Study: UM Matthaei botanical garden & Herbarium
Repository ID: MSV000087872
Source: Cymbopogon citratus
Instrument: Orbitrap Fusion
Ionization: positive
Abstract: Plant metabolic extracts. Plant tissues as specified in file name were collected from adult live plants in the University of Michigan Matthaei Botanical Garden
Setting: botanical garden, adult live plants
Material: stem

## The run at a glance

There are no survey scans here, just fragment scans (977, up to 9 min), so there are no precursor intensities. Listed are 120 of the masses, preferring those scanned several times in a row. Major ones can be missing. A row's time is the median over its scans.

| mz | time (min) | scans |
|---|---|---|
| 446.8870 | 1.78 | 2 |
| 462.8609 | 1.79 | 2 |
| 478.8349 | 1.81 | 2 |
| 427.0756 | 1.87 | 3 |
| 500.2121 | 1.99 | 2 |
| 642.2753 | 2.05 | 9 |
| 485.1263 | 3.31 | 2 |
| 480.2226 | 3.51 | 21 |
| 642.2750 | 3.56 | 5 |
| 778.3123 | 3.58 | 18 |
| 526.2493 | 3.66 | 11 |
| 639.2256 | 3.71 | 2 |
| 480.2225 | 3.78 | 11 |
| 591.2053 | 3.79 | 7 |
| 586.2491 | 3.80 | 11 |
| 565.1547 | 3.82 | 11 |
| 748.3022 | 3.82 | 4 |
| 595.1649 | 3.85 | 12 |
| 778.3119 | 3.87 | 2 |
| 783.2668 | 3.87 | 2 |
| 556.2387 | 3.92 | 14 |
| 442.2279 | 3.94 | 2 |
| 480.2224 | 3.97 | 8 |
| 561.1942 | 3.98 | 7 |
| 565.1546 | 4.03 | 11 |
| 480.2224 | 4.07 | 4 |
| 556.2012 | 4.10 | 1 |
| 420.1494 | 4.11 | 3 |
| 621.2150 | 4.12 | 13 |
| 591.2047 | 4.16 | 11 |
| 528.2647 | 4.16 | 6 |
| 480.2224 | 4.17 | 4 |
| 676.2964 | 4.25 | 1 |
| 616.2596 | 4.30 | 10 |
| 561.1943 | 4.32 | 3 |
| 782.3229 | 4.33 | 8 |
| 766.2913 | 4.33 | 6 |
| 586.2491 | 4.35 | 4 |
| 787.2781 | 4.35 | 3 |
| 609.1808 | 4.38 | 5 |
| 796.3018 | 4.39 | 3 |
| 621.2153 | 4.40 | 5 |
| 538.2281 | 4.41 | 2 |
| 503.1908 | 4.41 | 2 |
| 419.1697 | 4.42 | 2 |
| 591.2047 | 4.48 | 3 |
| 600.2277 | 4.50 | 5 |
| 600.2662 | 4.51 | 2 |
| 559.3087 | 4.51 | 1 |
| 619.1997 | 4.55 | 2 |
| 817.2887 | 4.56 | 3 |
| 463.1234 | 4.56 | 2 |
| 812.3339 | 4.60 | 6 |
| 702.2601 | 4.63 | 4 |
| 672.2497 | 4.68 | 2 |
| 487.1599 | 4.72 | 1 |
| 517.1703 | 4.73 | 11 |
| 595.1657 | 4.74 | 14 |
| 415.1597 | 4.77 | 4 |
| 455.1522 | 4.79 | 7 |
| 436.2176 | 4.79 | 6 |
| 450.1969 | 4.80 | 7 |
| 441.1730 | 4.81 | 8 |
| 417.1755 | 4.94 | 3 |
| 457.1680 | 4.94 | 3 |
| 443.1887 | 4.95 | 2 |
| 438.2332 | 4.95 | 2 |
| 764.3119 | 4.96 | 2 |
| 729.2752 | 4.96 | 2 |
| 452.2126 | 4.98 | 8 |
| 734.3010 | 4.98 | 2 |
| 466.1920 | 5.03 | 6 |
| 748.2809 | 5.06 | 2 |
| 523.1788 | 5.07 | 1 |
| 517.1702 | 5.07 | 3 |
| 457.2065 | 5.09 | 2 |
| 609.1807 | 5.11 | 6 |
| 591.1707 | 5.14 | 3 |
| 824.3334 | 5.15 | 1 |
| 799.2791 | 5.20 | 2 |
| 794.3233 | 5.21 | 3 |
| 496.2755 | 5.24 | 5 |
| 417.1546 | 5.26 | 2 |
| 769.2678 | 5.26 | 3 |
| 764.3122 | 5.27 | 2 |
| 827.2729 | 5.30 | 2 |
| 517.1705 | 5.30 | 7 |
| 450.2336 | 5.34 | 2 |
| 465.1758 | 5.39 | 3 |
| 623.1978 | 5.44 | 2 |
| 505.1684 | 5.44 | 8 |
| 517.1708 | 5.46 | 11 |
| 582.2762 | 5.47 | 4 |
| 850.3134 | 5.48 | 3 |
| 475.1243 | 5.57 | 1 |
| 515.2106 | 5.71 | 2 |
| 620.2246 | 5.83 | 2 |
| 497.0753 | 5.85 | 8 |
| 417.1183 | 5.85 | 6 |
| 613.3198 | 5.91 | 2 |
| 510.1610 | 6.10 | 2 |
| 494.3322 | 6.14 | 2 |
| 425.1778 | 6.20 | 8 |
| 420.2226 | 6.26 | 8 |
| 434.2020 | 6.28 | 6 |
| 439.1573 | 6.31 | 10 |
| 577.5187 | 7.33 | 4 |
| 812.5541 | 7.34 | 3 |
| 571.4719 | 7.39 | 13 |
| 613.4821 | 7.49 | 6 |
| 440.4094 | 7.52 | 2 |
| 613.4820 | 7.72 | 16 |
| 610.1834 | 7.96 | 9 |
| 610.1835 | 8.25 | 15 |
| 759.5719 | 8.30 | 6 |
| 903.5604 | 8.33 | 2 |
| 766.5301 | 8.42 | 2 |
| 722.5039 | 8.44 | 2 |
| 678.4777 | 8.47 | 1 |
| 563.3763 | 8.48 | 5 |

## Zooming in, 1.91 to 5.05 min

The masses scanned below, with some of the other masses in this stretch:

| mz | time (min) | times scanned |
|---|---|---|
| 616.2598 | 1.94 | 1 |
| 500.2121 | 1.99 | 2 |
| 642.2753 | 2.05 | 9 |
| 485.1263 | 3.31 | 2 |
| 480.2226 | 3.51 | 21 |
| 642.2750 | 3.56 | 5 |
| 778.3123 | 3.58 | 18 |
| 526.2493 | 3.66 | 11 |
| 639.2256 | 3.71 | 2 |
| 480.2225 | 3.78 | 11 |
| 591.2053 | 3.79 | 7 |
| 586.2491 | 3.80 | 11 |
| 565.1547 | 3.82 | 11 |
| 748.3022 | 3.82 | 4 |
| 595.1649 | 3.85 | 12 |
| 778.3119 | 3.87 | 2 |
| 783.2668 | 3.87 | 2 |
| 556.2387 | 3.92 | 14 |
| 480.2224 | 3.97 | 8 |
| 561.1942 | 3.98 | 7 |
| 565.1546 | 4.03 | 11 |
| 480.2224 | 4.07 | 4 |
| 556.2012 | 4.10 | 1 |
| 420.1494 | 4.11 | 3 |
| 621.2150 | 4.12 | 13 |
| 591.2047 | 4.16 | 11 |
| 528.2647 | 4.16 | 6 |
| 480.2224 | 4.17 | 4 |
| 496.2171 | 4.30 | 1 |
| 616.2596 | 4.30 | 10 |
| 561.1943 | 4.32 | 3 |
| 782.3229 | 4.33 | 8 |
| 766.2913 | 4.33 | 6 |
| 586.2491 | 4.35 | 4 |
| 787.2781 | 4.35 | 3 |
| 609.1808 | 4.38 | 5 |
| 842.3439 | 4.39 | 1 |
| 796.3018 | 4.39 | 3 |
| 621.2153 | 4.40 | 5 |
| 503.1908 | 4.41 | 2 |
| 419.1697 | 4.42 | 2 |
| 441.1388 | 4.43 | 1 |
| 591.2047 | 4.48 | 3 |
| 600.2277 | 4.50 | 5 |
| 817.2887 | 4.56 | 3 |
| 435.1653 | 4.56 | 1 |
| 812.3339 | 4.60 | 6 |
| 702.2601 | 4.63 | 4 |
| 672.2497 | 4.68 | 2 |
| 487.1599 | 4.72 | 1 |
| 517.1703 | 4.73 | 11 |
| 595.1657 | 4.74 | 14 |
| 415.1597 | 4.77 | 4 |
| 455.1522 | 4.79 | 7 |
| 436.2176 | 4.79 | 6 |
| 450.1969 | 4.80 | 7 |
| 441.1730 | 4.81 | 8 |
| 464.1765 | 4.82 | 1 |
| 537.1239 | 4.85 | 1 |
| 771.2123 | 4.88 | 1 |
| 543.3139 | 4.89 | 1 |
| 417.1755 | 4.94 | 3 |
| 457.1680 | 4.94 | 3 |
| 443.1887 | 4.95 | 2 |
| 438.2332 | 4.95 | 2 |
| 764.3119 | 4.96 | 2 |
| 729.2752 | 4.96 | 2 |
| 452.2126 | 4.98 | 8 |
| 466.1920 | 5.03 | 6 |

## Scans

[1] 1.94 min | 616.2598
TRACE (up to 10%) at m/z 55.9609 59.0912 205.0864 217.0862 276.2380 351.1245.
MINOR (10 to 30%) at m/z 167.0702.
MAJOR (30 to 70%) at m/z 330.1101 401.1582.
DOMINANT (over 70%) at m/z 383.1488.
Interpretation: Composition C28H42NO14+; not identified further. A better scan would help confirm this. Some main peaks are unassigned, so the spectrum may be mixed.

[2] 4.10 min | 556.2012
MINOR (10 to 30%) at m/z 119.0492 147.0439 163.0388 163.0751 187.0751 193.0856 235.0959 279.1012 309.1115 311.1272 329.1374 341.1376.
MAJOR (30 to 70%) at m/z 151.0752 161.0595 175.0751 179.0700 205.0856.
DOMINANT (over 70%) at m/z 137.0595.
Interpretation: Best ion formula, uncertain: C25H34NO13+. Confidence 0.59.
Annotated peaks: 119.0492: C8H7O+; 137.0595: C8H9O2+; 147.0439: C9H7O2+; 151.0752: C9H11O2+; 161.0595: C10H9O2+; 163.0388: C9H7O3+; 163.0751: C10H11O2+; 175.0751: C11H11O2+; 179.0700: C10H11O3+; 187.0751: C12H11O2+; 193.0856: C11H13O3+; 205.0856: C12H13O3+; 235.0959: C13H15O4+; 279.1012: C18H15O3+; 311.1272: C19H19O4+; 329.1374: C19H21O5+; 341.1376: C20H21O5+

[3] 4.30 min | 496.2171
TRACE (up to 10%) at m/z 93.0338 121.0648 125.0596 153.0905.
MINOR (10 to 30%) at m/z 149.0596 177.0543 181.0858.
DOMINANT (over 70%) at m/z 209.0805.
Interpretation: Likely formula C24H30O10 ([M+NH4]+, ion C24H34NO10+). Confidence 0.92.
Annotated peaks: 93.0338: C6H5O+; 149.0596: C9H9O2+; 153.0905: C9H13O2+; 177.0543: C10H9O3+; 181.0858: C10H13O3+; 209.0805: C11H13O4+

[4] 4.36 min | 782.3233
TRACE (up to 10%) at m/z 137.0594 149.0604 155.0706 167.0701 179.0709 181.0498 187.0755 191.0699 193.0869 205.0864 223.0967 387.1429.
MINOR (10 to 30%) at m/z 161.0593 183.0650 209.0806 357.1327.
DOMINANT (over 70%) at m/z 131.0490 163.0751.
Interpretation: Likely formula C37H48O17 ([M+NH4]+, ion C37H52NO17+). Confidence 0.96.
Annotated peaks: 131.0490: C9H7O+; 137.0594: C8H9O2+; 161.0593: C10H9O2+; 163.0751: C10H11O2+; 183.0650: C9H11O4+; 187.0755: C12H11O2+; 205.0864: C12H13O3+; 209.0806: C11H13O4+; 223.0967: C12H15O4+; 357.1327: C20H21O6+

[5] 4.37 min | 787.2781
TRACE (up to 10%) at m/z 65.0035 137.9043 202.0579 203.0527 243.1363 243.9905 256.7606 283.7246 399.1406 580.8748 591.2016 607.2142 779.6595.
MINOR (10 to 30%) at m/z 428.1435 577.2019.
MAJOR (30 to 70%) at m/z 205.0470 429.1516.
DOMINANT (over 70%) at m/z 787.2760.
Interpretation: Comes out with scan 4, and together they fit one molecule, C37H48O17, as [M+NH4]+ there and [M+Na]+ here. That would make the ion C37H48NaO17+.
Annotated peaks: 203.0527: C6H12NaO6+; 205.0470: C9H10NaO4+; 243.1363: C14H20NaO2+; 399.1406: C20H24NaO7+; 428.1435: C21H25NaO8+•; 429.1516: C21H26NaO8+; 607.2142: C31H36NaO11+ (C6H12O6 lost); 787.2760: C37H48NaO17+ (precursor)

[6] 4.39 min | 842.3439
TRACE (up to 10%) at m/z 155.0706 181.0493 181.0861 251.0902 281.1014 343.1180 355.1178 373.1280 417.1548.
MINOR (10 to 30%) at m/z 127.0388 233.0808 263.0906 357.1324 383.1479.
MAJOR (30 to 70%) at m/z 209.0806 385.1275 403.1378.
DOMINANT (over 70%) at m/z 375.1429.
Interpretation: Likely formula C39H52O19 ([M+NH4]+, ion C39H56NO19+). Confidence 0.92.
Annotated peaks: 127.0388: C6H7O3+; 155.0706: C8H11O3+; 181.0493: C9H9O4+; 181.0861: C10H13O3+; 209.0806: C11H13O4+; 233.0808: C13H13O4+; 263.0906: C14H15O5+; 281.1014: C14H17O6+; 343.1180: C19H19O6+; 355.1178: C20H19O6+; 357.1324: C20H21O6+; 373.1280: C20H21O7+; 375.1429: C20H23O7+; 383.1479: C22H23O6+; 385.1275: C21H21O7+; 403.1378: C21H23O8+; 417.1548: C22H25O8+

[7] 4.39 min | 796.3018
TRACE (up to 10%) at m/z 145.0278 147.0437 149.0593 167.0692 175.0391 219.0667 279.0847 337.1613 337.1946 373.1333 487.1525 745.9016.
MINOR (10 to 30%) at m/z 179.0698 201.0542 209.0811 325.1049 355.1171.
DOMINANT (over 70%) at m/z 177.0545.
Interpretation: Likely formula C37H46O18 ([M+NH4]+, ion C37H50NO18+). Confidence 0.84.
Annotated peaks: 145.0278: C9H5O2+; 147.0437: C9H7O2+; 149.0593: C9H9O2+; 175.0391: C10H7O3+; 177.0545: C10H9O3+; 179.0698: C10H11O3+; 201.0542: C12H9O3+; 209.0811: C11H13O4+; 337.1946: C26H25+; 355.1171: C20H19O6+; 373.1333: C13H25O12+; 487.1525: C14H31O18+

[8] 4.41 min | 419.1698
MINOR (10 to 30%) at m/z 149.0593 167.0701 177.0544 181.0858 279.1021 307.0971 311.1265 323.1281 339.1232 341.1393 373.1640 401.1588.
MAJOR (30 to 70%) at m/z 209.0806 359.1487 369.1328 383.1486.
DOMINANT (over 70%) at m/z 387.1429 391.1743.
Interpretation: Composition C22H27O8+; not identified further. Confidence 1.00.
Annotated peaks: 149.0593: C9H9O2+; 167.0701: C9H11O3+; 177.0544: C10H9O3+; 181.0858: C10H13O3+; 209.0806: C11H13O4+; 307.0971: C19H15O4+; 311.1265: C19H19O4+ (C3H8O4 lost); 323.1281: C20H19O4+; 339.1232: C20H19O5+; 341.1393: C20H21O5+ (C2H6O3 lost); 359.1487: C20H23O6+ (C2H4O2 lost); 369.1328: C21H21O6+; 373.1640: C21H25O6+ (CH2O2 lost); 383.1486: C22H23O6+ (2 H2O lost); 387.1429: C21H23O7+ (CH4O lost); 391.1743: C21H27O7+ (CO lost); 401.1588: C22H25O7+ (H2O lost)

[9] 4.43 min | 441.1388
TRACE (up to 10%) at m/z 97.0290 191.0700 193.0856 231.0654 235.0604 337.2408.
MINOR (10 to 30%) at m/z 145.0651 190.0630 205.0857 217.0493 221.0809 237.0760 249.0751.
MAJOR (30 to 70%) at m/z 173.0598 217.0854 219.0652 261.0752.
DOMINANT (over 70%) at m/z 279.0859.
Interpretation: Composition C20H25O11+; not identified further. Confidence 1.00.
Annotated peaks: 97.0290: C5H5O2+; 145.0651: C10H9O+; 173.0598: C11H9O2+; 190.0630: C11H10O3+•; 191.0700: C11H11O3+; 193.0856: C11H13O3+; 205.0857: C12H13O3+; 217.0493: C12H9O4+; 217.0854: C13H13O3+; 219.0652: C12H11O4+; 221.0809: C12H13O4+; 231.0654: C13H11O4+; 235.0604: C12H11O5+; 237.0760: C12H13O5+; 249.0751: C13H13O5+ (C7H12O6 lost); 261.0752: C14H13O5+ (C6H12O6 lost); 279.0859: C14H15O6+ (C6H10O5 lost)

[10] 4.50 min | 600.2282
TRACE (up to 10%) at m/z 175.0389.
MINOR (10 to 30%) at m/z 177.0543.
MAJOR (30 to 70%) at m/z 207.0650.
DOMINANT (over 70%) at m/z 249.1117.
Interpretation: Likely formula C27H34O14 ([M+NH4]+, ion C27H38NO14+). Confidence 0.80.
Annotated peaks: 177.0543: C10H9O3+; 207.0650: C11H11O4+; 249.1117: C14H17O4+

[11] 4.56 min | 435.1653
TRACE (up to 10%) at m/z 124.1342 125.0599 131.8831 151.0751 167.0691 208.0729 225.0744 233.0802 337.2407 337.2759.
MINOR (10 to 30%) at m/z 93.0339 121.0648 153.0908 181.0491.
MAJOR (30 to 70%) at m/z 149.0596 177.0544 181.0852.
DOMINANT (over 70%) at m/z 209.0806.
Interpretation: Likely formula C22H26O9 ([M+H]+, ion C22H27O9+). Confidence 0.79.
Annotated peaks: 93.0339: C6H5O+; 121.0648: C8H9O+; 125.0599: C7H9O2+; 149.0596: C9H9O2+; 151.0751: C9H11O2+; 153.0908: C9H13O2+; 177.0544: C10H9O3+; 181.0491: C9H9O4+; 181.0852: C10H13O3+; 209.0806: C11H13O4+; 233.0802: C13H13O4+

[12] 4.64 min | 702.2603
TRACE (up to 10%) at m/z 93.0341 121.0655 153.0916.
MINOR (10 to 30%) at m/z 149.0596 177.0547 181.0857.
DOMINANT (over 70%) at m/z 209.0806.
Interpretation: Likely formula C31H40O17 ([M+NH4]+, ion C31H44NO17+). Confidence 0.71.
Annotated peaks: 149.0596: C9H9O2+; 153.0916: C9H13O2+; 177.0547: C10H9O3+; 181.0857: C10H13O3+; 209.0806: C11H13O4+

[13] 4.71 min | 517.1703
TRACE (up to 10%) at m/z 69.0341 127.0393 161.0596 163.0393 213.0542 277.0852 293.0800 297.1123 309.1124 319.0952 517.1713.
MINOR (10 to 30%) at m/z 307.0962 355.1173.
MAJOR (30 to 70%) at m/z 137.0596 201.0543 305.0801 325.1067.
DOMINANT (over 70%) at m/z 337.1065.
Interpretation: Composition C26H29O11+; not identified further. Confidence 0.99. Likely class: 2-arylbenzofuran flavonoids.
Annotated peaks: 69.0341: C4H5O+; 127.0393: C6H7O3+; 137.0596: C8H9O2+; 161.0596: C10H9O2+; 163.0393: C9H7O3+; 201.0543: C12H9O3+; 277.0852: C18H13O3+; 293.0800: C18H13O4+; 305.0801: C19H13O4+; 307.0962: C19H15O4+; 309.1124: C19H17O4+; 319.0952: C20H15O4+ (C6H14O7 lost); 325.1067: C19H17O5+ (C7H12O6 lost); 337.1065: C20H17O5+ (C6H12O6 lost); 355.1173: C20H19O6+ (C6H10O5 lost); 517.1713: C26H29O11+ (precursor)

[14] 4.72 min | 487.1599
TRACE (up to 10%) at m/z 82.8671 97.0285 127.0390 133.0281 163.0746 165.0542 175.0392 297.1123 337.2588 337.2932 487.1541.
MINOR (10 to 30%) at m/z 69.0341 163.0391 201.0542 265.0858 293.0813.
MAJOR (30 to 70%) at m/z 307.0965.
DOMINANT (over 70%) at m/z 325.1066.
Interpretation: Composition C25H27O10+; not identified further. Confidence 0.97.
Annotated peaks: 69.0341: C4H5O+; 97.0285: C5H5O2+; 127.0390: C6H7O3+; 133.0281: C8H5O2+; 163.0391: C9H7O3+; 163.0746: C10H11O2+; 165.0542: C9H9O3+; 175.0392: C10H7O3+; 201.0542: C12H9O3+; 265.0858: C17H13O3+; 293.0813: C18H13O4+ (C7H14O6 lost); 297.1123: C18H17O4+ (C7H10O6 lost); 307.0965: C19H15O4+ (C6H12O6 lost); 325.1066: C19H17O5+ (C6H10O5 lost)

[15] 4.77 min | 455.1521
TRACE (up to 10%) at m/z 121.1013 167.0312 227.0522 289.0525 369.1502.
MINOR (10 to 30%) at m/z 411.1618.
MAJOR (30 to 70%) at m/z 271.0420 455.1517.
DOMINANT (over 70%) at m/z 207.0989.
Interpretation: Likely formula C19H28O11 ([M+Na]+, ion C19H28NaO11+). Confidence 0.94.
Annotated peaks: 207.0989: C10H16NaO3+; 227.0522: C8H12NaO6+; 271.0420: C9H12NaO8+ (C10H16O3 lost); 411.1618: C18H28NaO9+ (CO2 lost); 455.1517: C19H28NaO11+ (precursor)

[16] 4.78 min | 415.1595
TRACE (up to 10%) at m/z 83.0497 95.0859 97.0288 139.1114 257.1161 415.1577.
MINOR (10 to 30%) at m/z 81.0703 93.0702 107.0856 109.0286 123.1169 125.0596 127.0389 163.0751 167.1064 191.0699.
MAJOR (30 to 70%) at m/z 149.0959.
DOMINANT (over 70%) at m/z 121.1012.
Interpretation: Composition C19H27O10+; not identified further. Confidence 0.99.
Annotated peaks: 81.0703: C6H9+; 83.0497: C5H7O+; 93.0702: C7H9+; 95.0859: C7H11+; 97.0288: C5H5O2+; 107.0856: C8H11+; 109.0286: C6H5O2+; 121.1012: C9H13+; 123.1169: C9H15+; 125.0596: C7H9O2+; 127.0389: C6H7O3+; 139.1114: C9H15O+; 149.0959: C10H13O+; 163.0751: C10H11O2+; 167.1064: C10H15O2+; 191.0699: C11H11O3+; 415.1577: C19H27O10+ (precursor)

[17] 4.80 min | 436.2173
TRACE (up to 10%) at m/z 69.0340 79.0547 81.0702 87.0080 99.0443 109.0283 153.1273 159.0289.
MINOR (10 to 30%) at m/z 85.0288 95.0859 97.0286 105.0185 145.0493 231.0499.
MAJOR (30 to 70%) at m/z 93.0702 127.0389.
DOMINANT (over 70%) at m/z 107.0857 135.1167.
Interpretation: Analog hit: 2-(hydroxymethyl)-6-[4-(hydroxymethyl)-1-propan-2-ylcyclohex-3-en-1-yl]oxyoxane-3,4,5-triol | CC(C)C1(OC2OC(CO)C(O)C(O)C2O)CC=C(CO)CC1 | [M+NH4]+ | delta +86.0004 | +C3H2O3. Formula C19H30O10, [M+NH4]+. The formula is firmer than the structure.
Annotated peaks: 69.0340: C4H5O+; 79.0547: C6H7+; 81.0702: C6H9+; 85.0288: C4H5O2+; 93.0702: C7H9+; 95.0859: C7H11+; 97.0286: C5H5O2+; 107.0857: C8H11+; 109.0283: C6H5O2+; 127.0389: C6H7O3+; 135.1167: C10H15+; 145.0493: C6H9O4+; 153.1273: C10H17O+; 159.0289: C6H7O5+; 231.0499: C9H11O7+

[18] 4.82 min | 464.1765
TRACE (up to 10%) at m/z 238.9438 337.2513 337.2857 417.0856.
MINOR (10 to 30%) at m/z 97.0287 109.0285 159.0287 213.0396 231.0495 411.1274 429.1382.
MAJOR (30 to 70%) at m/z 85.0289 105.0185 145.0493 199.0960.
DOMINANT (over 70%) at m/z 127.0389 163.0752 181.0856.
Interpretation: Likely formula C19H26O12 ([M+NH4]+, ion C19H30NO12+). Confidence 0.99.
Candidates for C19H26O12 [M+NH4]+, with the chance of each: CC1CCC2C(C(=O)O)=COC(OC3OC(COC(=O)CC(=O)O)C(O)C(O)C3O)C12 (in silico), p=0.09; Cc1cc(OC2OC(COC(=O)CC(=O)O)C(O)C(O)C2O)c(C(CO)CO)cc1O (in silico), p=0.04; not listed, p=0.87
Annotated peaks: 85.0289: C4H5O2+; 97.0287: C5H5O2+; 105.0185: C3H5O4+; 109.0285: C6H5O2+; 127.0389: C6H7O3+; 145.0493: C6H9O4+; 159.0287: C6H7O5+; 163.0752: C10H11O2+; 181.0856: C10H13O3+; 199.0960: C10H15O4+; 213.0396: C9H9O6+; 231.0495: C9H11O7+; 411.1274: C19H23O10+ (2 H2O + NH3 lost); 429.1382: C19H25O11+ (H2O + NH3 lost)

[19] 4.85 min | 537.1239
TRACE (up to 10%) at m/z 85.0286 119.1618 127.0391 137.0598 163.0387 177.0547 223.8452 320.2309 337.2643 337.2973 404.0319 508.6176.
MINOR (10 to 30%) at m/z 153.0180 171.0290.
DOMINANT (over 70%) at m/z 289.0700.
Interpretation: Likely formula C24H24O14 ([M+H]+, ion C24H25O14+). Confidence 0.96.
Candidates for C24H24O14 [M+H]+, with the chance of each: O=C(O)CC(=O)OCC1OC(Oc2cc(O)c3c(c2)OC(c2ccc(O)c(O)c2)CC3=O)C(O)C(O)C1O, p=0.45; O=C(O)CC(=O)OCC1OC(Oc2ccc3c(c2O)OC(c2ccc(O)c(O)c2)CC3=O)C(O)C(O)C1O (in silico), p=0.05; O=C(O)CC(=O)OCC1OC(Oc2ccc(C3CC(=O)c4c(O)cc(O)cc4O3)cc2O)C(O)C(O)C1O (in silico), p=0.03; not listed, p=0.47
Annotated peaks: 127.0391: C6H7O3+; 137.0598: C8H9O2+; 153.0180: C7H5O4+; 163.0387: C9H7O3+; 171.0290: C7H7O5+; 289.0700: C15H13O6+

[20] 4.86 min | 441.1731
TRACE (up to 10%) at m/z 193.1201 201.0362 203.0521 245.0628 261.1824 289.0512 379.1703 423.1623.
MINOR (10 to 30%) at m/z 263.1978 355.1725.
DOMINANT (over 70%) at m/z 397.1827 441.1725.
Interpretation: Comes out with scan 17, and together they fit one molecule, C19H30O10, as [M+NH4]+ there and [M+Na]+ here. That would make the ion C19H30NaO10+.
Annotated peaks: 193.1201: C10H18NaO2+; 201.0362: C6H10NaO6+; 203.0521: C6H12NaO6+; 245.0628: C8H14NaO7+ (C11H16O3 lost); 261.1824: C15H26NaO2+ (C4H4O8 lost); 263.1978: C15H28NaO2+ (C4H2O8 lost); 355.1725: C16H28NaO7+ (C3H2O3 lost); 397.1827: C18H30NaO8+ (CO2 lost); 441.1725: C19H30NaO10+ (precursor)

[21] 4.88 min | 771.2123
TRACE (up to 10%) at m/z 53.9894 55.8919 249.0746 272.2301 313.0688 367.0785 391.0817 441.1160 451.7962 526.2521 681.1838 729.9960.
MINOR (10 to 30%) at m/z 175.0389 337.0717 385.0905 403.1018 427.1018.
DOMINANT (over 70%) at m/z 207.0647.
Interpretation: Composition C37H39O18+; not identified further. Confidence 1.00.
Annotated peaks: 175.0389: C10H7O3+; 207.0647: C11H11O4+; 337.0717: C19H13O6+; 385.0905: C20H17O8+; 391.0817: C22H15O7+; 403.1018: C20H19O9+; 427.1018: C22H19O9+; 681.1838: C34H33O15+ (C3H6O3 lost)

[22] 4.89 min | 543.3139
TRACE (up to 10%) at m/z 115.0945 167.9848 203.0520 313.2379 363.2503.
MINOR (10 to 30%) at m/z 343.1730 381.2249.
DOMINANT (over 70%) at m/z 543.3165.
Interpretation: Best ion formula, uncertain: C26H48NaO10+. Confidence 0.79.
Annotated peaks: 203.0520: C6H12NaO6+; 313.2379: C18H33O4+; 343.1730: C15H28NaO7+; 363.2503: C20H36NaO4+ (C6H12O6 lost); 381.2249: C19H34NaO6+ (C7H14O4 lost); 543.3165: C26H48NaO10+ (precursor)

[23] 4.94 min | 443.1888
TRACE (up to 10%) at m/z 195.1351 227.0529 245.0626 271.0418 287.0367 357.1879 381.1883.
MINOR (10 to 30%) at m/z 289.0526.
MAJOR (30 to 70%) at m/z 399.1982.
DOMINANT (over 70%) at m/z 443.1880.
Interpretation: Likely formula C19H32O10 ([M+Na]+, ion C19H32NaO10+). Confidence 0.99.
Annotated peaks: 195.1351: C10H20NaO2+; 245.0626: C8H14NaO7+ (C11H18O3 lost); 289.0526: C9H14NaO9+ (C10H18O lost); 357.1879: C16H30NaO7+ (C3H2O3 lost); 399.1982: C18H32NaO8+ (CO2 lost); 443.1880: C19H32NaO10+ (precursor)

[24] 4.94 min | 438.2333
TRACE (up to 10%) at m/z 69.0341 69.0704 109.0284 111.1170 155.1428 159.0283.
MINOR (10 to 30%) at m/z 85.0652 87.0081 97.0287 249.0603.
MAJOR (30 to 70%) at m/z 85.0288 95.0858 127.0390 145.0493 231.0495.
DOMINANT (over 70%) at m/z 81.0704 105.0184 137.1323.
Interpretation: Elutes with scan 23, and the two masses fit one molecule, C19H32O10, as [M+Na]+ there and [M+NH4]+ here. The ion is then C19H36NO10+.
Annotated peaks: 69.0341: C4H5O+; 69.0704: C5H9+; 81.0704: C6H9+; 85.0288: C4H5O2+; 85.0652: C5H9O+; 87.0081: C3H3O3+; 95.0858: C7H11+; 97.0287: C5H5O2+; 105.0184: C3H5O4+; 109.0284: C6H5O2+; 111.1170: C8H15+; 127.0390: C6H7O3+; 137.1323: C10H17+; 145.0493: C6H9O4+; 155.1428: C10H19O+; 159.0283: C6H7O5+; 231.0495: C9H11O7+; 249.0603: C9H13O8+ (C10H23NO2 lost)

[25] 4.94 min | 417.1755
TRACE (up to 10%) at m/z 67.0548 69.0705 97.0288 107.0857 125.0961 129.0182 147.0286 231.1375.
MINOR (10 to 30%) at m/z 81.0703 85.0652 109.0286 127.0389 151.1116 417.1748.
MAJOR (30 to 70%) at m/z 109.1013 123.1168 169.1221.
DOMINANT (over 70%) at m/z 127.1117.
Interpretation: Best ion formula, uncertain: C19H29O10+. Another ion of the same compound would help confirm this. Confidence 0.82.
Annotated peaks: 67.0548: C5H7+; 69.0705: C5H9+; 81.0703: C6H9+; 85.0652: C5H9O+; 97.0288: C5H5O2+; 107.0857: C8H11+; 109.0286: C6H5O2+; 109.1013: C8H13+; 123.1168: C9H15+; 125.0961: C8H13O+; 127.0389: C6H7O3+; 127.1117: C8H15O+; 129.0182: C5H5O4+; 147.0286: C5H7O5+; 151.1116: C10H15O+; 169.1221: C10H17O2+; 231.1375: C15H19O2+ (C4H10O8 lost); 417.1748: C19H29O10+ (precursor)

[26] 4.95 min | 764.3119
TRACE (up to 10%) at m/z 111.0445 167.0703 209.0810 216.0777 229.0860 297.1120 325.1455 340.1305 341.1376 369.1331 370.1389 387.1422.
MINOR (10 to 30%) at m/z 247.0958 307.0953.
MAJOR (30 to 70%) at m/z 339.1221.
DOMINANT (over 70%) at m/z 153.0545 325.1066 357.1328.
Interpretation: Tentatively COc1cc(C(O)C(CO)Oc2c(OC)cc(C3Oc4c(OC)cc(C=CCO)cc4C3COC3OC(CO)C(O)C(O)C3O)cc2OC)ccc1O or a related isomer (C37H46O16, [M+NH4]+). Confidence 0.50.
Candidates for C37H46O16 [M+NH4]+, with the chance of each: COc1cc(C(O)C(CO)Oc2c(OC)cc(C3Oc4c(OC)cc(C=CCO)cc4C3COC3OC(CO)C(O)C(O)C3O)cc2OC)ccc1O, p=0.13; COc1cc(C(O)C(CO)Oc2c(OC)cc(C3Oc4c(OC)cc(C=CCO)cc4C3CO)cc2OC)ccc1OC1OC(CO)C(O)C(O)C1O (in silico), p=0.03; not listed, p=0.84
Annotated peaks: 153.0545: C8H9O3+; 209.0810: C11H13O4+; 229.0860: C14H13O3+; 247.0958: C14H15O4+; 297.1120: C18H17O4+; 307.0953: C19H15O4+; 325.1066: C19H17O5+; 339.1221: C20H19O5+; 357.1328: C20H21O6+; 369.1331: C21H21O6+; 387.1422: C21H23O7+

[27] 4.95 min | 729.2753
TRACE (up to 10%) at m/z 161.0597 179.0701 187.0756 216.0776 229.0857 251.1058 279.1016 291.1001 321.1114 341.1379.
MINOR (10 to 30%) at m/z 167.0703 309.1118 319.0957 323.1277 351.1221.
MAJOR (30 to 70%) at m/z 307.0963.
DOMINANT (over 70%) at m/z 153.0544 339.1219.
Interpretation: Elutes with scan 26, and the two masses fit one molecule, C37H46O16, as [M+NH4]+ there and [M+H-H2O]+ here. That would make the ion C37H45O15+.
Annotated peaks: 153.0544: C8H9O3+; 161.0597: C10H9O2+; 167.0703: C9H11O3+; 179.0701: C10H11O3+; 187.0756: C12H11O2+; 229.0857: C14H13O3+; 251.1058: C17H15O2+; 279.1016: C18H15O3+; 307.0963: C19H15O4+; 309.1118: C19H17O4+; 319.0957: C20H15O4+; 321.1114: C20H17O4+; 323.1277: C20H19O4+; 339.1219: C20H19O5+; 341.1379: C20H21O5+; 351.1221: C21H19O5+

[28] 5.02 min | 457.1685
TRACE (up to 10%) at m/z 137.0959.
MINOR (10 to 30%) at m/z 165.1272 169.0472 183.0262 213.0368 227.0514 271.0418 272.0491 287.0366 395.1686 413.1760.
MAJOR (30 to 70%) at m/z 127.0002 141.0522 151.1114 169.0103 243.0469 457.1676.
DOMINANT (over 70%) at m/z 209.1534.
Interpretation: Ranked ion formulas (unconfirmed): C19H30NaO11+ 0.56. The first would be C19H30O11 as [M+Na]+. Under C19H30NaO11+: assigned product ions: 395.1686 C18H28NaO8+, 287.0366 C9H12NaO9+, 271.0418 C9H12NaO8+, 243.0469 C8H12NaO7+, 213.0368 C7H10NaO6+, 209.1534 C13H21O2+, 183.0262 C6H8NaO5+, 169.0472 C6H10NaO4+, 169.0103 C5H6NaO5+, 165.1272 C11H17O+, 151.1114 C10H15O+, 141.0522 C5H10NaO3+, 137.0959 C9H13O+, 127.0002 C3H4NaO4+.

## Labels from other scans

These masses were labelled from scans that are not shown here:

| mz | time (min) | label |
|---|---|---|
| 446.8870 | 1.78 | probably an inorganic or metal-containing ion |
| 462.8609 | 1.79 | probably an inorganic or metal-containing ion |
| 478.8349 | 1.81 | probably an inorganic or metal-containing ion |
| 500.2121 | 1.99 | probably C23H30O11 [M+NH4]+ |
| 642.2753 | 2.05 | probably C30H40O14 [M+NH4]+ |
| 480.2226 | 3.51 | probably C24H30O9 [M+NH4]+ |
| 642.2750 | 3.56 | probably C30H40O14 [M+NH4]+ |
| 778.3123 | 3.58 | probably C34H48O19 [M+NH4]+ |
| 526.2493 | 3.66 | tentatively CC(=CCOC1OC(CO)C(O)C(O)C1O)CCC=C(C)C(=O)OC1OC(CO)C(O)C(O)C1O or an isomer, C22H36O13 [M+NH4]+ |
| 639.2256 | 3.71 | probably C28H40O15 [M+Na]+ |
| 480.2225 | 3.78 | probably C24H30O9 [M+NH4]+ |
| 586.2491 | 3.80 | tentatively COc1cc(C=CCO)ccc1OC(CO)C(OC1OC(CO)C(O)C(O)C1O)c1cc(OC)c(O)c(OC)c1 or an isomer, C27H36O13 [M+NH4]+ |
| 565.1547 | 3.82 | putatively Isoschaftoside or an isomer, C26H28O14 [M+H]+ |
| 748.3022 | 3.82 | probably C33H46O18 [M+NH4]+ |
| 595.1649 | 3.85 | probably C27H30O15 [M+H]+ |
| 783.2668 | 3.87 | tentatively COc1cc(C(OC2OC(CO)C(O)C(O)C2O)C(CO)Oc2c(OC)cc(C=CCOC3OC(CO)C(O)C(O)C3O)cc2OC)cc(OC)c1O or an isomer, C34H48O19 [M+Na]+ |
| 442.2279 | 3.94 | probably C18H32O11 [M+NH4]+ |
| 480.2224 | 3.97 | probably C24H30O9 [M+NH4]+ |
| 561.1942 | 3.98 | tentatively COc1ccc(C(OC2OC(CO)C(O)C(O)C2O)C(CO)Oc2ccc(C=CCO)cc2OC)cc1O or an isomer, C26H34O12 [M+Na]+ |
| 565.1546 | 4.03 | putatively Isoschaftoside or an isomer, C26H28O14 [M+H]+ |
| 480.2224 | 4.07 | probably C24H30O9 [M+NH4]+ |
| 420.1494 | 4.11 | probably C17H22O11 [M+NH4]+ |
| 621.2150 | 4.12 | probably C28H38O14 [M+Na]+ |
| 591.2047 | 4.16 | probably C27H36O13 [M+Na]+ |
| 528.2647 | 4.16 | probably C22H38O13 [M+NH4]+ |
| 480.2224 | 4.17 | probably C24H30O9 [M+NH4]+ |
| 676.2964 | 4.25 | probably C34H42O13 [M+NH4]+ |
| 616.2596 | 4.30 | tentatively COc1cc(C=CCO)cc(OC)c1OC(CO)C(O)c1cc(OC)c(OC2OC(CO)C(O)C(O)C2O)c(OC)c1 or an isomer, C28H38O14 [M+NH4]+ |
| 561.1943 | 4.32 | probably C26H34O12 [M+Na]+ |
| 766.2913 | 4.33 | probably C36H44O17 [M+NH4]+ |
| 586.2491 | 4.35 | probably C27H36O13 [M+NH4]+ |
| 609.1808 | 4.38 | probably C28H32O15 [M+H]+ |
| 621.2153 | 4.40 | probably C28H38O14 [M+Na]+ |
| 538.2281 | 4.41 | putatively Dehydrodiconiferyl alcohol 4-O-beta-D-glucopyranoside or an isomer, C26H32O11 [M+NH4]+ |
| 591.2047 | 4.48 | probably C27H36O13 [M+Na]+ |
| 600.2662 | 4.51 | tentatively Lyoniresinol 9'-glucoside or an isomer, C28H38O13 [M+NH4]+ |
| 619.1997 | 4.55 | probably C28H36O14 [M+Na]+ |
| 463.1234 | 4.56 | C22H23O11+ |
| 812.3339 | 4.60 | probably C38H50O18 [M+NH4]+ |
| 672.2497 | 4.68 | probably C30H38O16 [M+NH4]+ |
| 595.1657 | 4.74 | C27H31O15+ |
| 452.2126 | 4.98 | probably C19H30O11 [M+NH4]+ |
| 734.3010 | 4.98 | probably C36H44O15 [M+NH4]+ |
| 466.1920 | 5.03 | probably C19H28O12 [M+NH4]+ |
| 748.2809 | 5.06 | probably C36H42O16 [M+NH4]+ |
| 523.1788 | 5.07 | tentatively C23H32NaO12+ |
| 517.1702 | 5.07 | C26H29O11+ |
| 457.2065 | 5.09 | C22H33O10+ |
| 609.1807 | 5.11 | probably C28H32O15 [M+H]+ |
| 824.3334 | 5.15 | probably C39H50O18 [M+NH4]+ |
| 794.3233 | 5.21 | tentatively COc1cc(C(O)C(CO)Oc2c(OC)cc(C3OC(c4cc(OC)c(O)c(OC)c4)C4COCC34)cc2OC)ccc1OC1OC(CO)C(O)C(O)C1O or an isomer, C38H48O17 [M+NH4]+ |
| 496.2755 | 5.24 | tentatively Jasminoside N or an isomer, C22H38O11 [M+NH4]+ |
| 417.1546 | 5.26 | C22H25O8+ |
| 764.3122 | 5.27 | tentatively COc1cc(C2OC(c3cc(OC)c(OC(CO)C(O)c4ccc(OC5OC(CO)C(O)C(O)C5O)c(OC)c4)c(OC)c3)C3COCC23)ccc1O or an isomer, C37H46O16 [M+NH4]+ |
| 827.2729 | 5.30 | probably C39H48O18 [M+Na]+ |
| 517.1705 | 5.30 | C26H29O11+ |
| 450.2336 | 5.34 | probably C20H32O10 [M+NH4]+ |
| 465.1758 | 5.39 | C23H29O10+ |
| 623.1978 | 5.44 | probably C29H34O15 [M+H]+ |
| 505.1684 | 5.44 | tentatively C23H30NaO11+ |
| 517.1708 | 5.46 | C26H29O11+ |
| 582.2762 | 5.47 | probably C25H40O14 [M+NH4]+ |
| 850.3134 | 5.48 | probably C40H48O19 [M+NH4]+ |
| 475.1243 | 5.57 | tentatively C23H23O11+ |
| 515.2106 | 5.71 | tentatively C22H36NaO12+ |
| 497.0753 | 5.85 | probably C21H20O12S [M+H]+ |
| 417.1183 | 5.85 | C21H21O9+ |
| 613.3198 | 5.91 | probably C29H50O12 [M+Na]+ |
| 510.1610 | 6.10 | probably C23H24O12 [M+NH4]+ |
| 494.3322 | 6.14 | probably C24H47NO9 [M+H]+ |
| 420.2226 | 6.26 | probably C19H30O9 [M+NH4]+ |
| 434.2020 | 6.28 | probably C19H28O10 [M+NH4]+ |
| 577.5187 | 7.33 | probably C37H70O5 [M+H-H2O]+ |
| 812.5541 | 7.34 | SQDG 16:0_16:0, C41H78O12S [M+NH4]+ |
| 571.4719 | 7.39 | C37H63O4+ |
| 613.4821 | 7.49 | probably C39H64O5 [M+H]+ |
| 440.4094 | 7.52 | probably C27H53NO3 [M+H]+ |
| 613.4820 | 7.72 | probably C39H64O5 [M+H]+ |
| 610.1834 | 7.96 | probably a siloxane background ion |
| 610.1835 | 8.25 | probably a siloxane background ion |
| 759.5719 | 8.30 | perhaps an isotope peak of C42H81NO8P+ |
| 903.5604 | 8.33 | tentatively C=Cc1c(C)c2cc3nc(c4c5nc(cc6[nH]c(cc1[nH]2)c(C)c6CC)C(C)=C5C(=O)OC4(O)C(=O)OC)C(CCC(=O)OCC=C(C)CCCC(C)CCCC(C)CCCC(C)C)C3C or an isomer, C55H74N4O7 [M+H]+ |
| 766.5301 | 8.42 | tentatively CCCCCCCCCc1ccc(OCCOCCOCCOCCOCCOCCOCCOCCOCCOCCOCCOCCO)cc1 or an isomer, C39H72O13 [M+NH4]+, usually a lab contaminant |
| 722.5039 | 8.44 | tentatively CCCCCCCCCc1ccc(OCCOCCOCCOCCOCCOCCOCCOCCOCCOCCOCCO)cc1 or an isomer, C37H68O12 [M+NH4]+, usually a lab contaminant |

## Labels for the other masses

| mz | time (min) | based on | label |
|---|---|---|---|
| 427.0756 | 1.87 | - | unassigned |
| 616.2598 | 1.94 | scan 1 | probably C28H42NO14+ (the spectrum may be mixed) |
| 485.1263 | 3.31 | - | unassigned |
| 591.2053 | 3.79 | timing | probably [M+Na]+ of the molecule that gives 586.2491 (C27H36O13) |
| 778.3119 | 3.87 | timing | probably [M+NH4]+ of the molecule that gives 783.2668 (C34H48O19) |
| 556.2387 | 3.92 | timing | probably [M+NH4]+ of the molecule that gives 561.1942 (C26H34O12) |
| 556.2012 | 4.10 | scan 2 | tentatively C25H34NO13+ |
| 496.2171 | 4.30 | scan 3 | probably C24H30O10 [M+NH4]+ |
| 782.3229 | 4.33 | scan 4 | probably C37H48O17 [M+NH4]+ |
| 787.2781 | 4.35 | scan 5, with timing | probably [M+Na]+ of the molecule that gives 782.3229 (C37H48O17) |
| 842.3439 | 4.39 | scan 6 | probably C39H52O19 [M+NH4]+ |
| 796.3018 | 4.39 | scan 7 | probably C37H46O18 [M+NH4]+ |
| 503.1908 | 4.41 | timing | probably [M+H-H2O]+ of the molecule that gives 538.2281 (C26H32O11) |
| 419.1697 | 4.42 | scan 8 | C22H27O8+ |
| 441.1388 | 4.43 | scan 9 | C20H25O11+ |
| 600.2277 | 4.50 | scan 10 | probably C27H34O14 [M+NH4]+ |
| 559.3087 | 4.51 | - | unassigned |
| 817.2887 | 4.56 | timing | probably [M+Na]+ of the molecule that gives 812.3339 (C38H50O18) |
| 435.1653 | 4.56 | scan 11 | probably C22H26O9 [M+H]+ |
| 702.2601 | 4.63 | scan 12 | probably C31H40O17 [M+NH4]+ |
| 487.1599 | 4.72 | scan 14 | C25H27O10+ |
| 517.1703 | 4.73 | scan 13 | C26H29O11+ |
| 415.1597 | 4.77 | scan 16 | C19H27O10+ |
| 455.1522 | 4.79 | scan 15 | probably C19H28O11 [M+Na]+ |
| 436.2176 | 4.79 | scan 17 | probably C19H30O10 [M+NH4]+ |
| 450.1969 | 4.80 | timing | probably [M+NH4]+ of the molecule that gives 455.1522 (C19H28O11) |
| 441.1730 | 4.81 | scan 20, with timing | probably [M+Na]+ of the molecule that gives 436.2176 (C19H30O10) |
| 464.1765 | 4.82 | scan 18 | probably C19H26O12 [M+NH4]+ |
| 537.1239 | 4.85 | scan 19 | probably C24H24O14 [M+H]+ |
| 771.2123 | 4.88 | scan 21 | C37H39O18+ |
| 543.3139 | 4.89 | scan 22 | tentatively C26H48NaO10+ |
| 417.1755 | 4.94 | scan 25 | tentatively C19H29O10+ |
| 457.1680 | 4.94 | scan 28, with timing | probably [M+Na]+ of the molecule that gives 452.2126 (C19H30O11) |
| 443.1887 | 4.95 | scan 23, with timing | probably [M+Na]+ of the molecule that gives 438.2332 (C19H32O10) |
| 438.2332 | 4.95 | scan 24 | probably C19H32O10 [M+NH4]+ |
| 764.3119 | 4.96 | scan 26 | tentatively COc1cc(C(O)C(CO)Oc2c(OC)cc(C3Oc4c(OC)cc(C=CCO)cc4C3COC3OC(CO)C(O)C(O)C3O)cc2OC)ccc1O or an isomer, C37H46O16 [M+NH4]+ |
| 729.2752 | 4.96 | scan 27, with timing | probably [M+H-H2O]+ of the molecule that gives 764.3119 (C37H46O16) |
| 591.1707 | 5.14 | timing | probably [M+H-H2O]+ of the molecule that gives 609.1807 (C28H32O15) |
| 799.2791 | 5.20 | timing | probably [M+Na]+ of the molecule that gives 794.3233 (C38H48O17) |
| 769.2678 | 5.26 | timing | probably [M+Na]+ of the molecule that gives 764.3122 (C37H46O16) |
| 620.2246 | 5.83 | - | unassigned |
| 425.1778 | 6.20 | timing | probably [M+Na]+ of the molecule that gives 420.2226 (C19H30O9) |
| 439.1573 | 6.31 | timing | probably [M+Na]+ of the molecule that gives 434.2020 (C19H28O10) |
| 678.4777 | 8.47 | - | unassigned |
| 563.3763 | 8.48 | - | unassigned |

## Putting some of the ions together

- At 3.80 min, 2 masses probably come from one molecule, tentatively COc1cc(C=CCO)ccc1OC(CO)C(OC1OC(CO)C(O)C(O)C1O)c1cc(OC)c(O)c(OC)c1 or an isomer (C27H36O13): 586.2491 [M+NH4]+ and 591.2053 [M+Na]+.
- At 3.87 min, 2 masses probably come from one molecule, tentatively COc1cc(C(OC2OC(CO)C(O)C(O)C2O)C(CO)Oc2c(OC)cc(C=CCOC3OC(CO)C(O)C(O)C3O)cc2OC)cc(OC)c1O or an isomer (C34H48O19): 783.2668 [M+Na]+ and 778.3119 [M+NH4]+.
- At 3.98 min, 2 masses probably come from one molecule, tentatively COc1ccc(C(OC2OC(CO)C(O)C(O)C2O)C(CO)Oc2ccc(C=CCO)cc2OC)cc1O or an isomer (C26H34O12): 561.1942 [M+Na]+ and 556.2387 [M+NH4]+.
- At 4.33 min, 2 masses probably come from one molecule, C37H48O17: 782.3229 [M+NH4]+ and 787.2781 [M+Na]+.
- At 4.41 min, 2 masses probably come from one molecule, putatively Dehydrodiconiferyl alcohol 4-O-beta-D-glucopyranoside or an isomer (C26H32O11): 538.2281 [M+NH4]+ and 503.1908 [M+H-H2O]+.
- At 4.60 min, 2 masses probably come from one molecule, C38H50O18: 812.3339 [M+NH4]+ and 817.2887 [M+Na]+.
- At 4.79 min, 2 masses probably come from one molecule, C19H28O11: 455.1522 [M+Na]+ and 450.1969 [M+NH4]+.
- At 4.79 min, 2 masses probably come from one molecule, C19H30O10: 436.2176 [M+NH4]+ and 441.1730 [M+Na]+.
- At 4.95 min, 2 masses probably come from one molecule, C19H32O10: 438.2332 [M+NH4]+ and 443.1887 [M+Na]+.
- At 4.96 min, 2 masses probably come from one molecule, tentatively COc1cc(C(O)C(CO)Oc2c(OC)cc(C3Oc4c(OC)cc(C=CCO)cc4C3COC3OC(CO)C(O)C(O)C3O)cc2OC)ccc1O or an isomer (C37H46O16): 764.3119 [M+NH4]+ and 729.2752 [M+H-H2O]+.
- At 4.98 min, 2 masses probably come from one molecule, C19H30O11: 452.2126 [M+NH4]+ and 457.1680 [M+Na]+.
- At 5.11 min, 2 masses probably come from one molecule, C28H32O15: 609.1807 [M+H]+ and 591.1707 [M+H-H2O]+.
- At 5.21 min, 2 masses probably come from one molecule, tentatively COc1cc(C(O)C(CO)Oc2c(OC)cc(C3OC(c4cc(OC)c(O)c(OC)c4)C4COCC34)cc2OC)ccc1OC1OC(CO)C(O)C(O)C1O or an isomer (C38H48O17): 794.3233 [M+NH4]+ and 799.2791 [M+Na]+.
- At 5.27 min, 2 masses probably come from one molecule, tentatively COc1cc(C2OC(c3cc(OC)c(OC(CO)C(O)c4ccc(OC5OC(CO)C(O)C(O)C5O)c(OC)c4)c(OC)c3)C3COCC23)ccc1O or an isomer (C37H46O16): 764.3122 [M+NH4]+ and 769.2678 [M+Na]+.
- At 6.26 min, 2 masses probably come from one molecule, C19H30O9: 420.2226 [M+NH4]+ and 425.1778 [M+Na]+.
- At 6.28 min, 2 masses probably come from one molecule, C19H28O10: 434.2020 [M+NH4]+ and 439.1573 [M+Na]+.